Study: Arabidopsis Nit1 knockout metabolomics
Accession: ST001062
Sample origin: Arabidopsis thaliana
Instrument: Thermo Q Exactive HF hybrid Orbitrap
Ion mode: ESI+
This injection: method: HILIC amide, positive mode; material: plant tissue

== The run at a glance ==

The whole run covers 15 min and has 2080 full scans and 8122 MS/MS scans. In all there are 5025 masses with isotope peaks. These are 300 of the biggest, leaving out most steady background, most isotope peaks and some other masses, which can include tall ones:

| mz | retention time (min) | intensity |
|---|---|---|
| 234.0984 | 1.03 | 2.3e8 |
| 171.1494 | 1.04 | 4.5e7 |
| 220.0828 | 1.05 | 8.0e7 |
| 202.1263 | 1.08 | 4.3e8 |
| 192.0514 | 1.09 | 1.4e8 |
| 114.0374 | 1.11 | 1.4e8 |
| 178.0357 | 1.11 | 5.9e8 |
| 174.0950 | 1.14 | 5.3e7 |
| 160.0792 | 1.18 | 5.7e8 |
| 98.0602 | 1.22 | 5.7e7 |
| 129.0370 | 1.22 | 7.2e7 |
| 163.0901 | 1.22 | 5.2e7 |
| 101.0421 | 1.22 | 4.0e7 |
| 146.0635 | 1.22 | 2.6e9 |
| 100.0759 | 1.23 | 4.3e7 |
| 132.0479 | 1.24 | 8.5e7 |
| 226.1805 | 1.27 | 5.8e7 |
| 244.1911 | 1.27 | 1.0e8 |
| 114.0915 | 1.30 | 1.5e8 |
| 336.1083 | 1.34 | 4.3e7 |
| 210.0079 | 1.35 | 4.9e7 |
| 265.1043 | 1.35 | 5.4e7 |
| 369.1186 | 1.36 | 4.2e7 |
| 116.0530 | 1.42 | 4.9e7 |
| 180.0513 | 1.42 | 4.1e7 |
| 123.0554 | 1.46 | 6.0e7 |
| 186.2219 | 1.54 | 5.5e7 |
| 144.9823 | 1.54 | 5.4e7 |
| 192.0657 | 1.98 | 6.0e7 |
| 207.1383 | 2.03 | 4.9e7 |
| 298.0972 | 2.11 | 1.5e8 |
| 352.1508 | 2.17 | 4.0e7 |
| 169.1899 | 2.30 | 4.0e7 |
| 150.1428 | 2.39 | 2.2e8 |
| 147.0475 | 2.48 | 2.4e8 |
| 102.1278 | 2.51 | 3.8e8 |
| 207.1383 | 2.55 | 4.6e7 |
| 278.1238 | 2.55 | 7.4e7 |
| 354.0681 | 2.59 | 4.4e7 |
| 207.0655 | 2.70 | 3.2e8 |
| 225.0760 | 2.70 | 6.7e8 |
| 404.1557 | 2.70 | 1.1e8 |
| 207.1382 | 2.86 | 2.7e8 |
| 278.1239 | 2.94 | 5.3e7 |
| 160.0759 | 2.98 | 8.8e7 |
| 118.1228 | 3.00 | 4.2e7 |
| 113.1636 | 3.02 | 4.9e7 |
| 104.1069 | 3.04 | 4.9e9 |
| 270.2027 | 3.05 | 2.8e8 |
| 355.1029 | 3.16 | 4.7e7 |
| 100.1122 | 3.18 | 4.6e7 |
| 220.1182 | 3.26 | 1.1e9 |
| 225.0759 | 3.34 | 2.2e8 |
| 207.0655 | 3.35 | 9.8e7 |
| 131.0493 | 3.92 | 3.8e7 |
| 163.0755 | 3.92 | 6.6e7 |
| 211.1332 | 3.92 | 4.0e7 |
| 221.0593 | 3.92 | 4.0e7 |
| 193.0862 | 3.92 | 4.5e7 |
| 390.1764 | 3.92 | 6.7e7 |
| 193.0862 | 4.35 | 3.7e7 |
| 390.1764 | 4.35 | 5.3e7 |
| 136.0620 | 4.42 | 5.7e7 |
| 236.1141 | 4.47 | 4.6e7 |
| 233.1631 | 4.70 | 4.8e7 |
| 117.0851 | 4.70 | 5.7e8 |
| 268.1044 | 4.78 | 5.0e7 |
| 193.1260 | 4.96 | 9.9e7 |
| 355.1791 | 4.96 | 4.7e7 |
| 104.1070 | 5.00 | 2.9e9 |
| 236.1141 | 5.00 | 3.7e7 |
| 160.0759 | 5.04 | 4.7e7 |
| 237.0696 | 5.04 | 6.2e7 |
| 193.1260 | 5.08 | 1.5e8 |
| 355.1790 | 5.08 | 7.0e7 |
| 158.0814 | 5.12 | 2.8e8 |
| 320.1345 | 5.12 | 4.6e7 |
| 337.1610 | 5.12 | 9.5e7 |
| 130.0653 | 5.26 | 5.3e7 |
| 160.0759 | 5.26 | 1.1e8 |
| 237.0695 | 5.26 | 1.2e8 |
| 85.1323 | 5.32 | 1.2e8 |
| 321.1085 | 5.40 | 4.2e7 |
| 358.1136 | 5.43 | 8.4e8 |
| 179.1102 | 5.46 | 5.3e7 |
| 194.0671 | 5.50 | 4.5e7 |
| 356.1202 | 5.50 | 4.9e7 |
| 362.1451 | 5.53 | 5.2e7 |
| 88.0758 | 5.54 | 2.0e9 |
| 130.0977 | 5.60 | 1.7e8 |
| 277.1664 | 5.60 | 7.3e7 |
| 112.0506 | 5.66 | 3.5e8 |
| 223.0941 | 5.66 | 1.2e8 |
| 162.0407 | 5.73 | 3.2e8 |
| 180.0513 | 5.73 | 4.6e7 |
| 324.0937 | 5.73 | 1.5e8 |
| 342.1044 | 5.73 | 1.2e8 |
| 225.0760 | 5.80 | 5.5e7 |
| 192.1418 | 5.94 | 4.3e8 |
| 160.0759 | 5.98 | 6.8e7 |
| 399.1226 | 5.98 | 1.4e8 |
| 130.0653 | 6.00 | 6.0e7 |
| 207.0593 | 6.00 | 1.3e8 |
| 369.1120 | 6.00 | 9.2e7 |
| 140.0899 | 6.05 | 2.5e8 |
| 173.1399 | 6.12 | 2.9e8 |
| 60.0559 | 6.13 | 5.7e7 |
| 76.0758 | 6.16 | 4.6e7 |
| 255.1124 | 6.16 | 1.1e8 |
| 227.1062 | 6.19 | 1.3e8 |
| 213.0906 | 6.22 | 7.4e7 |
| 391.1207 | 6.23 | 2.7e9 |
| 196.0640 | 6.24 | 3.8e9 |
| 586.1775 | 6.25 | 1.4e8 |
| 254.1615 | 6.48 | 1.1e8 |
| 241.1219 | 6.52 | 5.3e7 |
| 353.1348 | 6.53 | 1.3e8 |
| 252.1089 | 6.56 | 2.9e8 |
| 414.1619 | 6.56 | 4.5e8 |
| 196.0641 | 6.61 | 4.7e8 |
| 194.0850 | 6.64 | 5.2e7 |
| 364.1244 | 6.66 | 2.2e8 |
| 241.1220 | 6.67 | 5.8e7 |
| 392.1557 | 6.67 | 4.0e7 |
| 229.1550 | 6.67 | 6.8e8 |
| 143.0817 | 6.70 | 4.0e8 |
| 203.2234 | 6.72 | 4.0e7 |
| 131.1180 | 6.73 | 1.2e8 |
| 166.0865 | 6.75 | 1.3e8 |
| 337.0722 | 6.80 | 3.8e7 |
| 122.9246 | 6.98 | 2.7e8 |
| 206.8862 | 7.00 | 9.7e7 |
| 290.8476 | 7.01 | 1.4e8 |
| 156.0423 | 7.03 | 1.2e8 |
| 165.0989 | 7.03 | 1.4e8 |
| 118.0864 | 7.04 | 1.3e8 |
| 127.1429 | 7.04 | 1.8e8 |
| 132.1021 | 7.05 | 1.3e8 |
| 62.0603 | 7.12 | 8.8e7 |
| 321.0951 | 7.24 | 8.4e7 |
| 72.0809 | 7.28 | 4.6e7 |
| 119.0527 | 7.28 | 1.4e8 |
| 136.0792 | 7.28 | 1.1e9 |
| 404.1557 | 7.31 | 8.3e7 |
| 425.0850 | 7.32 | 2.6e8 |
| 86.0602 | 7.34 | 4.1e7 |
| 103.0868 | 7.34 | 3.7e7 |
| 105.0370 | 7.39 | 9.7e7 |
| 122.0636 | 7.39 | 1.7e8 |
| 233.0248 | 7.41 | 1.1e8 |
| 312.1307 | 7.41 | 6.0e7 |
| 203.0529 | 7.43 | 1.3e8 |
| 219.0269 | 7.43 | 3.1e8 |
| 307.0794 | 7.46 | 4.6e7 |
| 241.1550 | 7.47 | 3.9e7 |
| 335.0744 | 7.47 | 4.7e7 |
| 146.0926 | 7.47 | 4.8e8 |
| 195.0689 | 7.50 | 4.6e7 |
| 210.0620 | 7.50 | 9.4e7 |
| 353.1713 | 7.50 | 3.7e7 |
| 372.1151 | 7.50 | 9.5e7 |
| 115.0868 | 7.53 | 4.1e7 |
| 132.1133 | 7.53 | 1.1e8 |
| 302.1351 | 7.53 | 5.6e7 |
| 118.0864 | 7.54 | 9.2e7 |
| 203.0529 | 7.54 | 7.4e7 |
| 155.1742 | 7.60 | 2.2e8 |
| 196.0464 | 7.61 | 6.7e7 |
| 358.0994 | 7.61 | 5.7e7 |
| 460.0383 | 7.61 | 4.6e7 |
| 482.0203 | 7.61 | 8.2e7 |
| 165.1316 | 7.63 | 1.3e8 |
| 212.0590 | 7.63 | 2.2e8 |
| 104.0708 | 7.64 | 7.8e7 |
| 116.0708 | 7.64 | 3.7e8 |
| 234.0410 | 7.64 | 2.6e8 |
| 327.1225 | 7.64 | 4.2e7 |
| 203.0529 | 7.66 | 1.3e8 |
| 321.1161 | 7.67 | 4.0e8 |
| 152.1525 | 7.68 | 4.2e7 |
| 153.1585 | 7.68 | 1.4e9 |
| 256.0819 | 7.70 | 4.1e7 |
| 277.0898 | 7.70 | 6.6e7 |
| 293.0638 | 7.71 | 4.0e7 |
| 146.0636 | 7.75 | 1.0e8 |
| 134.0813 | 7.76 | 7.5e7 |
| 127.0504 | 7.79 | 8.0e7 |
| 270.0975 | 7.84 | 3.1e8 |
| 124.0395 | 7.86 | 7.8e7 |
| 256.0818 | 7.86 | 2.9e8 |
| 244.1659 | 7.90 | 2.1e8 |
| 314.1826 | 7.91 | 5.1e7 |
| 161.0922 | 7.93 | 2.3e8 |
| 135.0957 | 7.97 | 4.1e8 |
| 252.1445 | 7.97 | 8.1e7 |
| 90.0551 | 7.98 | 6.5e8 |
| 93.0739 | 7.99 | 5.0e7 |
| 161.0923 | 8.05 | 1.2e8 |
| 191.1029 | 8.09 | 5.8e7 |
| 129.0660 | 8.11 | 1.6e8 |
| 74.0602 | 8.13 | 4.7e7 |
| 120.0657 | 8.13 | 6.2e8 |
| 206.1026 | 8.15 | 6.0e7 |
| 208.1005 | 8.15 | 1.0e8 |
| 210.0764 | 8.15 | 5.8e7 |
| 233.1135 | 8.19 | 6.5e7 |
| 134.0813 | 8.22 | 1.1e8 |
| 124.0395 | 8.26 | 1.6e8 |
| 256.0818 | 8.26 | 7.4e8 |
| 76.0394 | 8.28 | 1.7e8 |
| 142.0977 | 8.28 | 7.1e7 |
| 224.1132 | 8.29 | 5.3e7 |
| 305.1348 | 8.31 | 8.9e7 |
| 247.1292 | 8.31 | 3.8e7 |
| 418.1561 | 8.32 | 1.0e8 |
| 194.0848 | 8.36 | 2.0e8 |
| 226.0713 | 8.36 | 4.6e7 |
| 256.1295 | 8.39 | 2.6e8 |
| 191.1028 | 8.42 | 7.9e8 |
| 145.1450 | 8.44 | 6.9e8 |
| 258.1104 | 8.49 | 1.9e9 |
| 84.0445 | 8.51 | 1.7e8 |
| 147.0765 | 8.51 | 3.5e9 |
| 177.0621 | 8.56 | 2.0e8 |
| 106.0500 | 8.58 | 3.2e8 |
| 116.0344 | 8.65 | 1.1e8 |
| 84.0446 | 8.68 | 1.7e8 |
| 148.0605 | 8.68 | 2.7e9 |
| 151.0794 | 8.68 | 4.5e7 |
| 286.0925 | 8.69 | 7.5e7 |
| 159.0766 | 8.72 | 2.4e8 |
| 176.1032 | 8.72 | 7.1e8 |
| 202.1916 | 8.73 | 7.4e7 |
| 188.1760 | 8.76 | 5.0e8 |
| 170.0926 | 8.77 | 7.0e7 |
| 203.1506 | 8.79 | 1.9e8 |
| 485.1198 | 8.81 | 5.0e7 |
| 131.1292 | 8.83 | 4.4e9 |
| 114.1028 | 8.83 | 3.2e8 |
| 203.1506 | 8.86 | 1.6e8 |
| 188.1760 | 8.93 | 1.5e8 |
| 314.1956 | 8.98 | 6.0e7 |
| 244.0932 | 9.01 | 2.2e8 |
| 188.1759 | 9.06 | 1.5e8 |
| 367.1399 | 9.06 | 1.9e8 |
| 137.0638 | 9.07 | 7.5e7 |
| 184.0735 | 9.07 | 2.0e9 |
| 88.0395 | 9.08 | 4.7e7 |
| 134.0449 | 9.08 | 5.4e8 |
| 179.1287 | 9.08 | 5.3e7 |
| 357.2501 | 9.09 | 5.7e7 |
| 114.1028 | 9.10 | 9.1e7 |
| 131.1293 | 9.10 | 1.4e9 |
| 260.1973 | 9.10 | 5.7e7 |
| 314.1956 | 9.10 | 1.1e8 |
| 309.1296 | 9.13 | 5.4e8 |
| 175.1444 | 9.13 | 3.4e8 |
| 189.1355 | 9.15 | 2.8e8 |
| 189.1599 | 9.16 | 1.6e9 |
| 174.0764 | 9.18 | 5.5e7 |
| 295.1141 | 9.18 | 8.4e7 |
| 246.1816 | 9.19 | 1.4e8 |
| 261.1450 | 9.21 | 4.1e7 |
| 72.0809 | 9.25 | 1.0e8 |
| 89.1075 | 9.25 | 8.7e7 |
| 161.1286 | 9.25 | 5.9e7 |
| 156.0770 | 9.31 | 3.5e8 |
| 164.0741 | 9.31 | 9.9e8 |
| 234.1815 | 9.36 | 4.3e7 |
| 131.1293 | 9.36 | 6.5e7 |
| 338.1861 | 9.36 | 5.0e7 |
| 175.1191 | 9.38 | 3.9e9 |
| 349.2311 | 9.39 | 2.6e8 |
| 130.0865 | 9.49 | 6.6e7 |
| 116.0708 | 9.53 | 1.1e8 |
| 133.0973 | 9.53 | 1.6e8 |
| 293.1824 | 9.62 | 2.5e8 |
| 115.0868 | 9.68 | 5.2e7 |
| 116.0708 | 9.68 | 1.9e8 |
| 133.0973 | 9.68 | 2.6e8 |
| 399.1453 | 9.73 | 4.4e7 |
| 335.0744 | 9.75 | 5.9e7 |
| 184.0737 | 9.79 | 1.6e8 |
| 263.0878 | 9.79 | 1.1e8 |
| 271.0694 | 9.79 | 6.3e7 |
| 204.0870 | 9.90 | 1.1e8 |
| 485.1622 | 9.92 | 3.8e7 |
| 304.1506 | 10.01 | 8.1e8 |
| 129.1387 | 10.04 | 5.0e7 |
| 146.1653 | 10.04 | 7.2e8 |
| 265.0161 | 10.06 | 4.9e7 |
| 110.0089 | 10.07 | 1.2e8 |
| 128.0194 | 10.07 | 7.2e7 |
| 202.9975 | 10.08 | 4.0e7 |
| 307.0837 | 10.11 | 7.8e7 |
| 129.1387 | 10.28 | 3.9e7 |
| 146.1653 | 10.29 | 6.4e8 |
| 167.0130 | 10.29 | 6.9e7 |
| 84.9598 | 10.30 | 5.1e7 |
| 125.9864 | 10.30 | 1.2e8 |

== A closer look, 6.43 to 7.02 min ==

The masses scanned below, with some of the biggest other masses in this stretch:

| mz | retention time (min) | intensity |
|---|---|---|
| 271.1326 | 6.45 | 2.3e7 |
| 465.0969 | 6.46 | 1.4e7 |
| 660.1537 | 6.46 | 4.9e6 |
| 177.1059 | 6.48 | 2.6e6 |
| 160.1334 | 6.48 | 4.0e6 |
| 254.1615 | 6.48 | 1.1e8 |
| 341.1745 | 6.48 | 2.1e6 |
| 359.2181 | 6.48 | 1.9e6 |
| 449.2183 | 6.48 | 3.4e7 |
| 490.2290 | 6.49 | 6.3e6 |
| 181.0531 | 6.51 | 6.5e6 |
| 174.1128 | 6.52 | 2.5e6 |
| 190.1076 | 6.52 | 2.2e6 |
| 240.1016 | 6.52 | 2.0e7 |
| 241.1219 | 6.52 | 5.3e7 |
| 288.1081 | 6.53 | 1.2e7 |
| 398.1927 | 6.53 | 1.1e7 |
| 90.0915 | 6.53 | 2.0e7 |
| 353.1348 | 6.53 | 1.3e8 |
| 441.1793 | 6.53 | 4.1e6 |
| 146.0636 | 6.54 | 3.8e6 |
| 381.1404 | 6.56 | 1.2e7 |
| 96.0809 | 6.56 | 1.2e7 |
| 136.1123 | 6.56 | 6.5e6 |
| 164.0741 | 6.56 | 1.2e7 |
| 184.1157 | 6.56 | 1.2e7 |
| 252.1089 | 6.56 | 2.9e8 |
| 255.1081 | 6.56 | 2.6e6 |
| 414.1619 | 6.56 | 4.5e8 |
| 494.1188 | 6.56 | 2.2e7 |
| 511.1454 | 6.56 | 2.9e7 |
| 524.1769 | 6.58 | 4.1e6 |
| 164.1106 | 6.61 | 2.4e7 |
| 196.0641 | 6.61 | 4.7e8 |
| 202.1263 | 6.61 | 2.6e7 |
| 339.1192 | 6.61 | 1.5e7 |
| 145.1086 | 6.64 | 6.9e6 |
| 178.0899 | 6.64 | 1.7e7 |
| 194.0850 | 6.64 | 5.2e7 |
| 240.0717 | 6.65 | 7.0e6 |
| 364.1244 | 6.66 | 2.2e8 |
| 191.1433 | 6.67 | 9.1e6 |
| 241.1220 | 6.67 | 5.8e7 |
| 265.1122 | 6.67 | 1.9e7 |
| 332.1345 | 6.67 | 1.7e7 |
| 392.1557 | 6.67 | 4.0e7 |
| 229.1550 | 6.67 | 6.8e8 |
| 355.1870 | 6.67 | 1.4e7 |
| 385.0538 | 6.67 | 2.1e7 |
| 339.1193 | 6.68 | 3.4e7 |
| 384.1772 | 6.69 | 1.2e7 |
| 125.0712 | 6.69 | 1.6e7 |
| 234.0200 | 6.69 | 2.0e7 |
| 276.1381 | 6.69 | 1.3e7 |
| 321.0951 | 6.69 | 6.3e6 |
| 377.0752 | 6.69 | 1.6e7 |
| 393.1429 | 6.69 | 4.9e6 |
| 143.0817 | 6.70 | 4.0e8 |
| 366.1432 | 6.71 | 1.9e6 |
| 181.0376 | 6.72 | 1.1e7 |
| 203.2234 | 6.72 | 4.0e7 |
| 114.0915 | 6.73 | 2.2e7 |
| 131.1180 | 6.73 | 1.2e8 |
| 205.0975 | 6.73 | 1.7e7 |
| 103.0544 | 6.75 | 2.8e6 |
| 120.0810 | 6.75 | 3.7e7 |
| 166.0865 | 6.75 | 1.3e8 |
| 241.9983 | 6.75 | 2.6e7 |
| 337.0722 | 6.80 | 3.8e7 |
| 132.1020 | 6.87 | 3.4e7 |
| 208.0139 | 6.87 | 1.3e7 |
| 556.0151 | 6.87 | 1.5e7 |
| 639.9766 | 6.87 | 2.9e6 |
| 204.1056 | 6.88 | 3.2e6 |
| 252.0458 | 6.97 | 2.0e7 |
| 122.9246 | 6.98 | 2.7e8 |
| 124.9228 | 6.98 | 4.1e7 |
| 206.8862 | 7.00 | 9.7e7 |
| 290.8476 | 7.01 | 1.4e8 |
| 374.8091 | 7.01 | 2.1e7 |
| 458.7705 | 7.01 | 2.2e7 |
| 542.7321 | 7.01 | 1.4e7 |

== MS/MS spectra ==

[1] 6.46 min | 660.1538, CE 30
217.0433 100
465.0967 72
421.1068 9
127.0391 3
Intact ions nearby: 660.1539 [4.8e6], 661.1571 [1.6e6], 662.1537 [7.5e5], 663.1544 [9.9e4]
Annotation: Candidate ion formulas, none certain: C23H35NO19P+ 0.10.

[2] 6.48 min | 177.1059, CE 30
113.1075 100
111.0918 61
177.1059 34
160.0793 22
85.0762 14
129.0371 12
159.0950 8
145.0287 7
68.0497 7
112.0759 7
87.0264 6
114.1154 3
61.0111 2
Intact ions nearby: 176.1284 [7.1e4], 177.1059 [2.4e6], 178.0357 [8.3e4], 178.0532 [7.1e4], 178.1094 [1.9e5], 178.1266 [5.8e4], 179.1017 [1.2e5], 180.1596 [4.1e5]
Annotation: The ion is C7H17N2OS+. (p = 0.98).
Peak formulas, by exact mass:
177.1059 C7H17N2OS+ (precursor)
160.0793 C7H14NOS+
159.0950 C7H15N2S+
113.1075 C6H13N2+
112.0759 C6H10NO+
111.0918 C6H11N2+
87.0264 C4H7S+
85.0762 C4H9N2+
68.0497 C4H6N+
Chance of each structure for C7H16N2OS [M+H]+:
8% CSCCCCCC(N)=NO (in silico)
8% C[S+]([O-])CCCCCC(=N)N (in silico)
84% other

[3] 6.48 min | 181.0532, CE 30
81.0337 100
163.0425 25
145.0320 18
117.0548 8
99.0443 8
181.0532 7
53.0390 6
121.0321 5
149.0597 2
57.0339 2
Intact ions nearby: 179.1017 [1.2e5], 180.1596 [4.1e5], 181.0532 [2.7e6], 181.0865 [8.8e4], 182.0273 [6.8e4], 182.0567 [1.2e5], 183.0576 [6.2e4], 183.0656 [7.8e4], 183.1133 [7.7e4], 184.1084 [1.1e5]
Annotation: The ion is C6H13O4S+. (p = 0.99).
Peak formulas, by exact mass:
181.0532 C6H13O4S+ (precursor)
163.0425 C6H11O3S+
145.0320 C6H9O2S+
121.0321 C4H9O2S+
117.0548 C5H9O3+
99.0443 C5H7O2+
81.0337 C5H5O+
53.0390 C4H5+

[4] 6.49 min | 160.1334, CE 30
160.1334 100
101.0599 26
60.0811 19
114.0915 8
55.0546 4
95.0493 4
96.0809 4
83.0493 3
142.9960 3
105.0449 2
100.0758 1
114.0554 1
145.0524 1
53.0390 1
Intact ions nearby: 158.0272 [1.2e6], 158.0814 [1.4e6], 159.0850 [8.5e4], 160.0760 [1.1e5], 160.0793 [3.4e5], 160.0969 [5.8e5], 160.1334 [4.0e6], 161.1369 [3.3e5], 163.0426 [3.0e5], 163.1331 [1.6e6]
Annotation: The ion is C8H18NO2+. (p = 1.00).
Peak formulas, by exact mass:
160.1334 C8H18NO2+ (precursor)
114.0915 C6H12NO+
101.0599 C5H9O2+
100.0758 C5H10NO+
96.0809 C6H10N+
83.0493 C5H7O+
60.0811 C3H10N+
55.0546 C4H7+
53.0390 C4H5+

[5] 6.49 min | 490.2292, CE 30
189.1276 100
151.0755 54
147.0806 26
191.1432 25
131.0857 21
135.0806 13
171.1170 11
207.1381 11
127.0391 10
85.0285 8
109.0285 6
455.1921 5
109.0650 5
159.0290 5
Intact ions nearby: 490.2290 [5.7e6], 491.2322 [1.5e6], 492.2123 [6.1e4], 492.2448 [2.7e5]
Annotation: Likely formula C22H32O11 ([M+NH4]+, ion C22H36NO11+). (p = 0.98).
Peak formulas, by exact mass:
455.1921 C22H31O10+
207.1381 C13H19O2+
191.1432 C13H19O+
189.1276 C13H17O+
171.1170 C13H15+
159.0290 C6H7O5+
151.0755 C9H11O2+
147.0806 C10H11O+
135.0806 C9H11O+
131.0857 C10H11+
127.0391 C6H7O3+
109.0650 C7H9O+
109.0285 C6H5O2+
85.0285 C4H5O2+

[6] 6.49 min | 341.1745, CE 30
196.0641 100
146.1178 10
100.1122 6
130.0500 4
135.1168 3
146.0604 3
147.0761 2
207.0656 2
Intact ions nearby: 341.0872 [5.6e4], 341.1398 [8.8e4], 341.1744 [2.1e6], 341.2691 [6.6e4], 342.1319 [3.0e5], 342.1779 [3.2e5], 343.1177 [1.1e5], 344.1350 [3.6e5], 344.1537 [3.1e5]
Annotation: Fragments with one fitting formula: 146.1178 C7H16NO2+, 100.1122 C6H14N+. Candidate ion formulas, none certain: C13H29N2O6S+ 0.09.

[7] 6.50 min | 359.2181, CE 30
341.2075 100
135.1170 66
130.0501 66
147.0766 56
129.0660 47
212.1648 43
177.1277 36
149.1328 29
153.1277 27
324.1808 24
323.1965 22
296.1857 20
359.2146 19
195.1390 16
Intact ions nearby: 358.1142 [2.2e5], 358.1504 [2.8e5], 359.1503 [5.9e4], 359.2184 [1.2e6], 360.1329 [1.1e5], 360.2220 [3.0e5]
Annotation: Likely formula C17H30N2O6 ([M+H]+, ion C17H31N2O6+). (p = 0.96).
Peak formulas, by exact mass:
359.2146 C17H31N2O6+ (precursor)
341.2075 C17H29N2O5+
324.1808 C17H26NO5+
323.1965 C17H27N2O4+
296.1857 C16H26NO4+
212.1648 C12H22NO2+
195.1390 C12H19O2+
177.1277 C12H17O+
153.1277 C10H17O+
149.1328 C11H17+
147.0766 C5H11N2O3+
135.1170 C10H15+
130.0501 C5H8NO3+
129.0660 C5H9N2O2+
Chance of each structure for C17H30N2O6 [M+H]+:
13% CC(=O)CCCCCCCC(O)CC(=O)NC(CCC(N)=O)C(=O)O (in silico)
87% other

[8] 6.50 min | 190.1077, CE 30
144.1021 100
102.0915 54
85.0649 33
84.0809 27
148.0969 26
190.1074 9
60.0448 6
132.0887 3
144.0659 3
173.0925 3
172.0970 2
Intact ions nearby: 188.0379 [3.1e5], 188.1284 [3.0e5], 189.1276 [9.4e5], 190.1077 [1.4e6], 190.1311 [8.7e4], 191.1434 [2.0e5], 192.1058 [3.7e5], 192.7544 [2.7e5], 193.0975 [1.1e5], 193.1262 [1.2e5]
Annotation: The ion is C8H16NO4+. (p = 1.00).
Peak formulas, by exact mass:
190.1074 C8H16NO4+ (precursor)
148.0969 C6H14NO3+
144.1021 C7H14NO2+
102.0915 C5H12NO+
85.0649 C5H9O+
84.0809 C5H10N+
60.0448 C2H6NO+

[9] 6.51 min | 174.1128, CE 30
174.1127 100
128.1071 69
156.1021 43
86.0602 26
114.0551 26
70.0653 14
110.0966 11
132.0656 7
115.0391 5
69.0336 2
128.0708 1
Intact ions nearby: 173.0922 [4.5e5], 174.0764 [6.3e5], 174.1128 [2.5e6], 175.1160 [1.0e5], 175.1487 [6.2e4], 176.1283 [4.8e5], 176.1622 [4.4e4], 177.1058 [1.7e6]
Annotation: Likely formula C8H15NO3 ([M+H]+, ion C8H16NO3+). (p = 0.95).
Peak formulas, by exact mass:
174.1127 C8H16NO3+ (precursor)
156.1021 C8H14NO2+
132.0656 C5H10NO3+
128.1071 C7H14NO+
115.0391 C5H7O3+
114.0551 C5H8NO2+
110.0966 C7H12N+
86.0602 C4H8NO+
70.0653 C4H8N+

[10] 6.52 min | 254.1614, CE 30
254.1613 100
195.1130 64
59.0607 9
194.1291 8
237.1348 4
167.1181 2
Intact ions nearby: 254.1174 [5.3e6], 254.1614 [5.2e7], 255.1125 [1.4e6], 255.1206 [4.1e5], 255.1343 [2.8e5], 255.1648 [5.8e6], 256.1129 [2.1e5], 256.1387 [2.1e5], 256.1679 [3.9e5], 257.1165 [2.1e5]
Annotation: The ion is C11H20N5O2+. (p = 1.00).
Peak formulas, by exact mass:
254.1613 C11H20N5O2+ (precursor)
237.1348 C11H17N4O2+
195.1130 C10H15N2O2+
194.1291 C10H16N3O+
59.0607 C2H7N2+

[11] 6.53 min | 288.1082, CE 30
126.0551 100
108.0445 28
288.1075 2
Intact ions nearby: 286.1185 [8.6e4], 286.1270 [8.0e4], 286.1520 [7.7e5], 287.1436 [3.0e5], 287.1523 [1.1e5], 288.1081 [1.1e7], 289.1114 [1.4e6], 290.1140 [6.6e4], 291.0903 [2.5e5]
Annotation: Likely formula C12H17NO7 ([M+H]+, ion C12H18NO7+). (p = 0.99).
Peak formulas, by exact mass:
288.1075 C12H18NO7+ (precursor)
126.0551 C6H8NO2+
108.0445 C6H6NO+

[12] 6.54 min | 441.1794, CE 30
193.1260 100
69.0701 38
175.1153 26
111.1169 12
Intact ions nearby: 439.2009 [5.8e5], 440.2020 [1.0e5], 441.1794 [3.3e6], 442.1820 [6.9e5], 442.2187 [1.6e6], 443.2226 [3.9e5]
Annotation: Fragments with one fitting formula: 111.1169 C8H15+, 69.0701 C5H9+. Candidate ion formulas, none certain: C18H33O10S+ 0.23.

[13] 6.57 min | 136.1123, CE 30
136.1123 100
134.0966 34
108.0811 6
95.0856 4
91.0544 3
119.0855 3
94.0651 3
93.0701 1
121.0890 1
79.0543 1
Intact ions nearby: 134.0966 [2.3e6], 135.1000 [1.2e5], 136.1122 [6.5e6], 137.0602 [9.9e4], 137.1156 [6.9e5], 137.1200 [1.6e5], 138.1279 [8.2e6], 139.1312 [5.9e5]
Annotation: The ion is C9H14N+.

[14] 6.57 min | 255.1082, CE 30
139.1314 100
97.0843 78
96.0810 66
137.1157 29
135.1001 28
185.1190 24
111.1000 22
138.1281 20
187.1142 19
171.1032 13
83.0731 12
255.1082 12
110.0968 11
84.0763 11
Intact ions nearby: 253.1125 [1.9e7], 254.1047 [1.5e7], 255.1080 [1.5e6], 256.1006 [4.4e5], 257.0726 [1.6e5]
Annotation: Fragments with one fitting formula: 96.0810 C6H10N+.

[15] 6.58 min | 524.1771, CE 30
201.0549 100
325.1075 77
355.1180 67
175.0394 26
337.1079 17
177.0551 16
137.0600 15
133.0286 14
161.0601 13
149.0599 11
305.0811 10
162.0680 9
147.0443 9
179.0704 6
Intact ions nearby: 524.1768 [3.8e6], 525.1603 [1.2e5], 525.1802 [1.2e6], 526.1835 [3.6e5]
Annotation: [M+NH4]+ of C24H26O12; best candidate, uncertain: Feruloylmalate(4-O-8)Coniferyl alcohol-2, COc1cc(C(O)C(CO)Oc2ccc(C=CC(=O)OC(CC(=O)O)C(=O)O)cc2OC)ccc1O. (p = 0.61).
Peak formulas, by exact mass:
355.1180 C20H19O6+
325.1075 C19H17O5+
201.0549 C12H9O3+
179.0704 C10H11O3+
177.0551 C10H9O3+
175.0394 C10H7O3+
161.0601 C10H9O2+
149.0599 C9H9O2+
147.0443 C9H7O2+
137.0600 C8H9O2+
133.0286 C8H5O2+
Chance of each structure for C24H26O12 [M+NH4]+:
61% Feruloylmalate(4-O-8)Coniferyl alcohol-2, COc1cc(C(O)C(CO)Oc2ccc(C=CC(=O)OC(CC(=O)O)C(=O)O)cc2OC)ccc1O
39% other

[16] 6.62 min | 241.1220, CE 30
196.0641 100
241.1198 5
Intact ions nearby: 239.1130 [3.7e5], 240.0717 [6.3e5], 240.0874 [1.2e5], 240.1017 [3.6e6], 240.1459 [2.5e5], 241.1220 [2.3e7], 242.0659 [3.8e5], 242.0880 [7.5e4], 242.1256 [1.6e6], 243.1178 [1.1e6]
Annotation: The ion is C8H21N2O4S+. This scan alone may not settle the call. (p = 0.92).
Peak formulas, by exact mass:
241.1198 C8H21N2O4S+ (precursor)
196.0641 C6H14NO4S+

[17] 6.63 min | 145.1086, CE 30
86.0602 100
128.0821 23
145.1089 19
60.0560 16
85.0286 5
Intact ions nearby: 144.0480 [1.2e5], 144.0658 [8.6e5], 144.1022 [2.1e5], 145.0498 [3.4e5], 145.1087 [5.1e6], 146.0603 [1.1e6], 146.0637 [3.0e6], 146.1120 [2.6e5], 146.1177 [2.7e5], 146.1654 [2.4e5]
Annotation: [M+H]+ of C5H12N4O, probably 4-guanidinobutanamide, NC(=O)CCCN=C(N)N. (p = 0.82).
Peak formulas, by exact mass:
145.1089 C5H13N4O+ (precursor)
128.0821 C5H10N3O+
86.0602 C4H8NO+ (piece *CCCC(N)=O)
Chance of each structure for C5H12N4O [M+H]+:
82% 4-guanidinobutanamide, NC(=O)CCCN=C(N)N
18% other

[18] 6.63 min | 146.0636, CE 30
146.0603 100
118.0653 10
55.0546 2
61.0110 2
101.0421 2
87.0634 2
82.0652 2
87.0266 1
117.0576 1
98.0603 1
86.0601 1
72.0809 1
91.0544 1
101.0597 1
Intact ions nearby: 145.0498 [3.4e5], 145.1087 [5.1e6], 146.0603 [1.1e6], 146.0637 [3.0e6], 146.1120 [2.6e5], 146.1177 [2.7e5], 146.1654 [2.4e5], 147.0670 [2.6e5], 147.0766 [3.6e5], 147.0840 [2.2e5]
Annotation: Precursor loses CH3NO to 101.0421, CH4S to 98.0603. Fragments with one fitting formula: 98.0603 C5H8NO+, 86.0601 C4H8NO+, 82.0652 C5H8N+, 72.0809 C4H10N+, 55.0546 C4H7+.

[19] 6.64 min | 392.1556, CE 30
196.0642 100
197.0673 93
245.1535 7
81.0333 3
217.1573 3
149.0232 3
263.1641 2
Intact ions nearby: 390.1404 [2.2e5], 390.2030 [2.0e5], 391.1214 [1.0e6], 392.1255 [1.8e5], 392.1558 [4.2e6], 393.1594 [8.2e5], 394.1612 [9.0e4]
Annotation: Tentative composition C16H26NO10+. This spectrum alone may not be enough to confirm it. Some main peaks are unassigned, so the spectrum may be mixed.

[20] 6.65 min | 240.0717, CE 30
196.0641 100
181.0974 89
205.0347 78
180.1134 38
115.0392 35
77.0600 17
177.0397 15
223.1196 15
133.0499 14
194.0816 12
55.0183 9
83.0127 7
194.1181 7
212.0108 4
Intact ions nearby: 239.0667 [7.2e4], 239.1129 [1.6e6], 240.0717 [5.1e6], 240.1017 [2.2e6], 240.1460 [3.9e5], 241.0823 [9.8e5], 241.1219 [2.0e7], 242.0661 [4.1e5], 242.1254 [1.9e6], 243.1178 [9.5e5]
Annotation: Likely formula C7H10O8 ([M+NH4]+, ion C7H14NO8+).

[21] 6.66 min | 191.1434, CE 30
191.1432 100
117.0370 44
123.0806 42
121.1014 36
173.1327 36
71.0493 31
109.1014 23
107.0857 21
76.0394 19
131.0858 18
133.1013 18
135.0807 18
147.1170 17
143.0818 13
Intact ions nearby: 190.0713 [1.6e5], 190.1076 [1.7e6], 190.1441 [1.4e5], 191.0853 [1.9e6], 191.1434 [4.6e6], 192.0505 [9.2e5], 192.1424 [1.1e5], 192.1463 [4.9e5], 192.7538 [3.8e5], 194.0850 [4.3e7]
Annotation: The ion is C13H19O+. (p = 1.00).
Peak formulas, by exact mass:
191.1432 C13H19O+ (precursor)
173.1327 C13H17+
147.1170 C11H15+
135.0807 C9H11O+
133.1013 C10H13+
131.0858 C10H11+
123.0806 C8H11O+
121.1014 C9H13+
109.1014 C8H13+
107.0857 C8H11+
71.0493 C4H7O+
Chance of each structure for C13H18O [M+H]+:
9% 4-(2,6,6-trimethylcyclohex-2-en-1-ylidene)but-3-en-2-one, CC(=O)C=C=C1C(C)=CCCC1(C)C
4% 4-(6,6-dimethyl-2-bicyclo[3.1.1]hept-2-enyl)but-3-en-2-one, CC(=O)C=CC1=CCC2CC1C2(C)C
87% other

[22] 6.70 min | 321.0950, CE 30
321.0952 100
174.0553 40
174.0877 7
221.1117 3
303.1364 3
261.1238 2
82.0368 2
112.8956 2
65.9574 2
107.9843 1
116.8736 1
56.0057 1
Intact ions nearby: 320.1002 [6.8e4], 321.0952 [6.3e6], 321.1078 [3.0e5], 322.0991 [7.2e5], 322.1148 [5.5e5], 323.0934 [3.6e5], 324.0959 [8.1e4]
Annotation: Fragments with one fitting formula: 174.0877 C6H12N3O3+. Candidate ion formulas, none certain: C12H13N6O5+ 0.25.

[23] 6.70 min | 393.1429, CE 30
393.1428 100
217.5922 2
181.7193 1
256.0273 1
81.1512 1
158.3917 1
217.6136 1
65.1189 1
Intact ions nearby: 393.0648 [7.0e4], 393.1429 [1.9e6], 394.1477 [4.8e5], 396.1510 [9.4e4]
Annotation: The ion is C17H26KN2O6+. Another ion of the same compound would help confirm this.

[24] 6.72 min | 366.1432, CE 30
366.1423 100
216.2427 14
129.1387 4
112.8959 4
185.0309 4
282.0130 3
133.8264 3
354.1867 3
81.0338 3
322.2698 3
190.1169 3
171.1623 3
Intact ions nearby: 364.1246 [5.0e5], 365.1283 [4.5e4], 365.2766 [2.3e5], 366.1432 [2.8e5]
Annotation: Tentative composition C15H25KN3O5+. Another ion of the same compound would help confirm this.

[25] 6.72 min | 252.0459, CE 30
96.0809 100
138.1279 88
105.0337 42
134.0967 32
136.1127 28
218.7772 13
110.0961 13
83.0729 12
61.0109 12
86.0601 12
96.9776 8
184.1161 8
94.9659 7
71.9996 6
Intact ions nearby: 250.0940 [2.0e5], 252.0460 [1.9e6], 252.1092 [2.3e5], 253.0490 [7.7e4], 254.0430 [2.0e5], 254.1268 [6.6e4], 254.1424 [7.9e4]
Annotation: Unassigned.

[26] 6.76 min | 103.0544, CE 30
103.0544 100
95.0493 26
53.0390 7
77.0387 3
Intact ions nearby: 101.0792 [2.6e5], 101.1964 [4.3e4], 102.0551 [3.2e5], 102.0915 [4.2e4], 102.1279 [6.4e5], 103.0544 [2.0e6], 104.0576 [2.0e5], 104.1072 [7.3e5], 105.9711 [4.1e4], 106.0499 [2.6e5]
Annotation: The ion is C8H7+. May be an in-source fragment.

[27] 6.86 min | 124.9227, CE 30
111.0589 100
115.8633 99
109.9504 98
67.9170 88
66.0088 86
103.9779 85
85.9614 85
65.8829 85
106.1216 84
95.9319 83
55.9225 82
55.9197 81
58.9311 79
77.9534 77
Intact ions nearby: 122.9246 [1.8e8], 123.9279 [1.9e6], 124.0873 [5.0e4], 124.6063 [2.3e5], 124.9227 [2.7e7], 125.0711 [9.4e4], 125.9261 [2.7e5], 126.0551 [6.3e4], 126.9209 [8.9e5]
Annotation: Reads as inorganic or metal-containing ion. (p = 0.65)

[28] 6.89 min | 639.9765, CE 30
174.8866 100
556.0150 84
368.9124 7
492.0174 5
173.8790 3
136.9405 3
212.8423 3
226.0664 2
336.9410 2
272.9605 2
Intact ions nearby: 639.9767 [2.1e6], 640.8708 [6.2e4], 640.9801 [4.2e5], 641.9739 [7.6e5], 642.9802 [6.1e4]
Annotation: Reads as inorganic or metal-containing ion. (p = 0.80)

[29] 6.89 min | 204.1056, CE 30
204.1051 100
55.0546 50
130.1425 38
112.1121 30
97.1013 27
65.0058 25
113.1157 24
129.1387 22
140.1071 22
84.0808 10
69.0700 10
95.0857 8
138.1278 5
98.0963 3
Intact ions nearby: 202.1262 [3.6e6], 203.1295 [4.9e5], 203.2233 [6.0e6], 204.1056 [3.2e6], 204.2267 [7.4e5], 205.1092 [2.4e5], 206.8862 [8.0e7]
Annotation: Fragments with one fitting formula: 140.1071 C8H14NO+, 138.1278 C9H16N+, 112.1121 C7H14N+, 98.0963 C6H12N+, 97.1013 C7H13+, 95.0857 C7H11+, 84.0808 C5H10N+, 69.0700 C5H9+, 55.0546 C4H7+.

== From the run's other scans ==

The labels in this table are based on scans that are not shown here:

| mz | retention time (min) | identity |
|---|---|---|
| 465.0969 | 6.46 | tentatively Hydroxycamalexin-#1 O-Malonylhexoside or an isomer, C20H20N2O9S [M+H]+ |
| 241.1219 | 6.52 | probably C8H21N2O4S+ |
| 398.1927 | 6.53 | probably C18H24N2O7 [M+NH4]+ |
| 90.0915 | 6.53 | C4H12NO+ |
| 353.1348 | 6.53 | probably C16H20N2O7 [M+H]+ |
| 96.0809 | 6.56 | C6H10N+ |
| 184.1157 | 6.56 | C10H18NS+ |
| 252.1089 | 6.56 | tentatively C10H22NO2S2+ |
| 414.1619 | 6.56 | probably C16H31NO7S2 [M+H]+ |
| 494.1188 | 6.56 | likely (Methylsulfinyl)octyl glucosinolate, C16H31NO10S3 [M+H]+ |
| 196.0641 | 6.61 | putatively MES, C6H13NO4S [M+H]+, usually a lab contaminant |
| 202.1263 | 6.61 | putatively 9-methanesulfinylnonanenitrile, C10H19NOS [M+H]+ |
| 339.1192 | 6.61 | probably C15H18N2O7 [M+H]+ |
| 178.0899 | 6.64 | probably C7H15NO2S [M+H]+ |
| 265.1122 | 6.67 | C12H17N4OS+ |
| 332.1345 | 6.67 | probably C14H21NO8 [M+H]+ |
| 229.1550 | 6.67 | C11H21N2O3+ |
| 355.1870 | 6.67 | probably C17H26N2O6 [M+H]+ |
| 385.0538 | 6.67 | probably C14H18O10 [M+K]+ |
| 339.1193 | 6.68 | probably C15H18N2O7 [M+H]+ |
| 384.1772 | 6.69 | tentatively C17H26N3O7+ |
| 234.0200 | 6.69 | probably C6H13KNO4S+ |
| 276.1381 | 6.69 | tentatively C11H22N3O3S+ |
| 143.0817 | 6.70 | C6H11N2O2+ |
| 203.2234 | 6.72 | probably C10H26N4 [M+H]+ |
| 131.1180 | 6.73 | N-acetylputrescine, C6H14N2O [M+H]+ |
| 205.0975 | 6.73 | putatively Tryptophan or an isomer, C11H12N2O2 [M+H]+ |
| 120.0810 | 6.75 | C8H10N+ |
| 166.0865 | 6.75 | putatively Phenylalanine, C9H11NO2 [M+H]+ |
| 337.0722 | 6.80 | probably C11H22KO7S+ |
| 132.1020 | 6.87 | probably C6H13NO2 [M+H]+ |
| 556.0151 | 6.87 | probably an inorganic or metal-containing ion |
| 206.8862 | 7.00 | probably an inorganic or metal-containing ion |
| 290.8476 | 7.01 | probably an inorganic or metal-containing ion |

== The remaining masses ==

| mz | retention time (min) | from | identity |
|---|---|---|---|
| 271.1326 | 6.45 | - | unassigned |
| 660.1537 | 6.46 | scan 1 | unassigned |
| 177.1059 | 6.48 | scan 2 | C7H17N2OS+ |
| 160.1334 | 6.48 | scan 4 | C8H18NO2+ |
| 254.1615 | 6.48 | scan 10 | C11H20N5O2+ |
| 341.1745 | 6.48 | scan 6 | unassigned |
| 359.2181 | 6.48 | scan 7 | probably C17H30N2O6 [M+H]+ |
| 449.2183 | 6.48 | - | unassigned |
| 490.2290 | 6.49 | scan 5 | probably C22H32O11 [M+NH4]+ |
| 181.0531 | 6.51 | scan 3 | C6H13O4S+ |
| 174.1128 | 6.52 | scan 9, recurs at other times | probably C8H15NO3 [M+H]+ (perhaps background, or a peak's tail) |
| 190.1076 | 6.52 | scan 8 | C8H16NO4+ |
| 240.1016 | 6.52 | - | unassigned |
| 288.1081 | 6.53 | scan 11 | probably C12H17NO7 [M+H]+ |
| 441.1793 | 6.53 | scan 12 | unassigned |
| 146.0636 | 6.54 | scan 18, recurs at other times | unassigned (perhaps background, or a peak's tail) |
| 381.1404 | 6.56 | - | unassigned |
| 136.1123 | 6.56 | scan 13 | probably C9H14N+ |
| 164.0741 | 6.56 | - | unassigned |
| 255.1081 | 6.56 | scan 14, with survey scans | probably an isotope peak of 252.1089 |
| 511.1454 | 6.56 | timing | probably [M+NH4]+ of the molecule that gives 494.1188 (likely (Methylsulfinyl)octyl glucosinolate) |
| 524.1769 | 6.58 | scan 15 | tentatively Feruloylmalate(4-O-8)Coniferyl alcohol-2, C24H26O12 [M+NH4]+ |
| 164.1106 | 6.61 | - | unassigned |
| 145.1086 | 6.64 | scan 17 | likely 4-guanidinobutanamide, C5H12N4O [M+H]+ |
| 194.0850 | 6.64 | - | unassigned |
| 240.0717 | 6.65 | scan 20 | probably C7H10O8 [M+NH4]+ |
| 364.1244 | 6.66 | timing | probably [M+NH4]+ of the molecule that gives 385.0538 (C14H18O10) |
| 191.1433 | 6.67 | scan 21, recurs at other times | C13H19O+ (perhaps background, or a peak's tail) |
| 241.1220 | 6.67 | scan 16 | probably C8H21N2O4S+ |
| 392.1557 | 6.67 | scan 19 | tentatively C16H26NO10+ (the spectrum may be mixed) |
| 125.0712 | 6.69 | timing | probably [M+H-H2O]+ of the molecule that gives 143.0817 (C6H10N2O2) |
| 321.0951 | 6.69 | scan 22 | unassigned |
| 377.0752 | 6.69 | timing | probably [M+K]+ of the molecule that gives 339.1193 (C15H18N2O7) |
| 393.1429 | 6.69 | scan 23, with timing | probably [M+K]+ of the molecule that gives 355.1870 (C17H26N2O6) |
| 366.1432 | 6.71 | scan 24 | tentatively C15H25KN3O5+ |
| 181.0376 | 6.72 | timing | probably [M+K]+ of the molecule that gives 143.0817 (C6H10N2O2) |
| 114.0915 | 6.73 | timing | probably [M+H-NH3]+ of the molecule that gives 131.1180 (N-acetylputrescine) |
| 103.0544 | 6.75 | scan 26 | probably C8H7+ |
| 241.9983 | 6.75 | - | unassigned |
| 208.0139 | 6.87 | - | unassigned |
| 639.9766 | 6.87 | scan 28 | probably an inorganic or metal-containing ion |
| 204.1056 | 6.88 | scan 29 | unassigned |
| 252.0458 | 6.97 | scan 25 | unassigned |
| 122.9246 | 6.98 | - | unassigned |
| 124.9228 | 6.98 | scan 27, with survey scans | probably an isotope peak of 122.9246 |
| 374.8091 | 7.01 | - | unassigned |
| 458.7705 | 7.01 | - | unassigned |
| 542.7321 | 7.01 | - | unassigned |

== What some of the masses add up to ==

- At 6.56 min, 2 masses probably come from one molecule, likely (Methylsulfinyl)octyl glucosinolate (C16H31NO10S3): 494.1188 [M+H]+ and 511.1454 [M+NH4]+.
- At 6.67 min, 2 masses probably come from one molecule, C14H18O10: 385.0538 [M+K]+ and 364.1244 [M+NH4]+.
- At 6.67 min, 2 masses probably come from one molecule, C17H26N2O6: 355.1870 [M+H]+ and 393.1429 [M+K]+.
- At 6.68 min, 2 masses probably come from one molecule, C15H18N2O7: 339.1193 [M+H]+ and 377.0752 [M+K]+.
- At 6.70 min, 3 masses probably come from one molecule, C6H10N2O2: 143.0817 [M+H]+, 181.0376 [M+K]+ and 125.0712 [M+H-H2O]+.
- At 6.73 min, 2 masses probably come from one molecule, N-acetylputrescine (C6H14N2O): 131.1180 [M+H]+ and 114.0915 [M+H-NH3]+.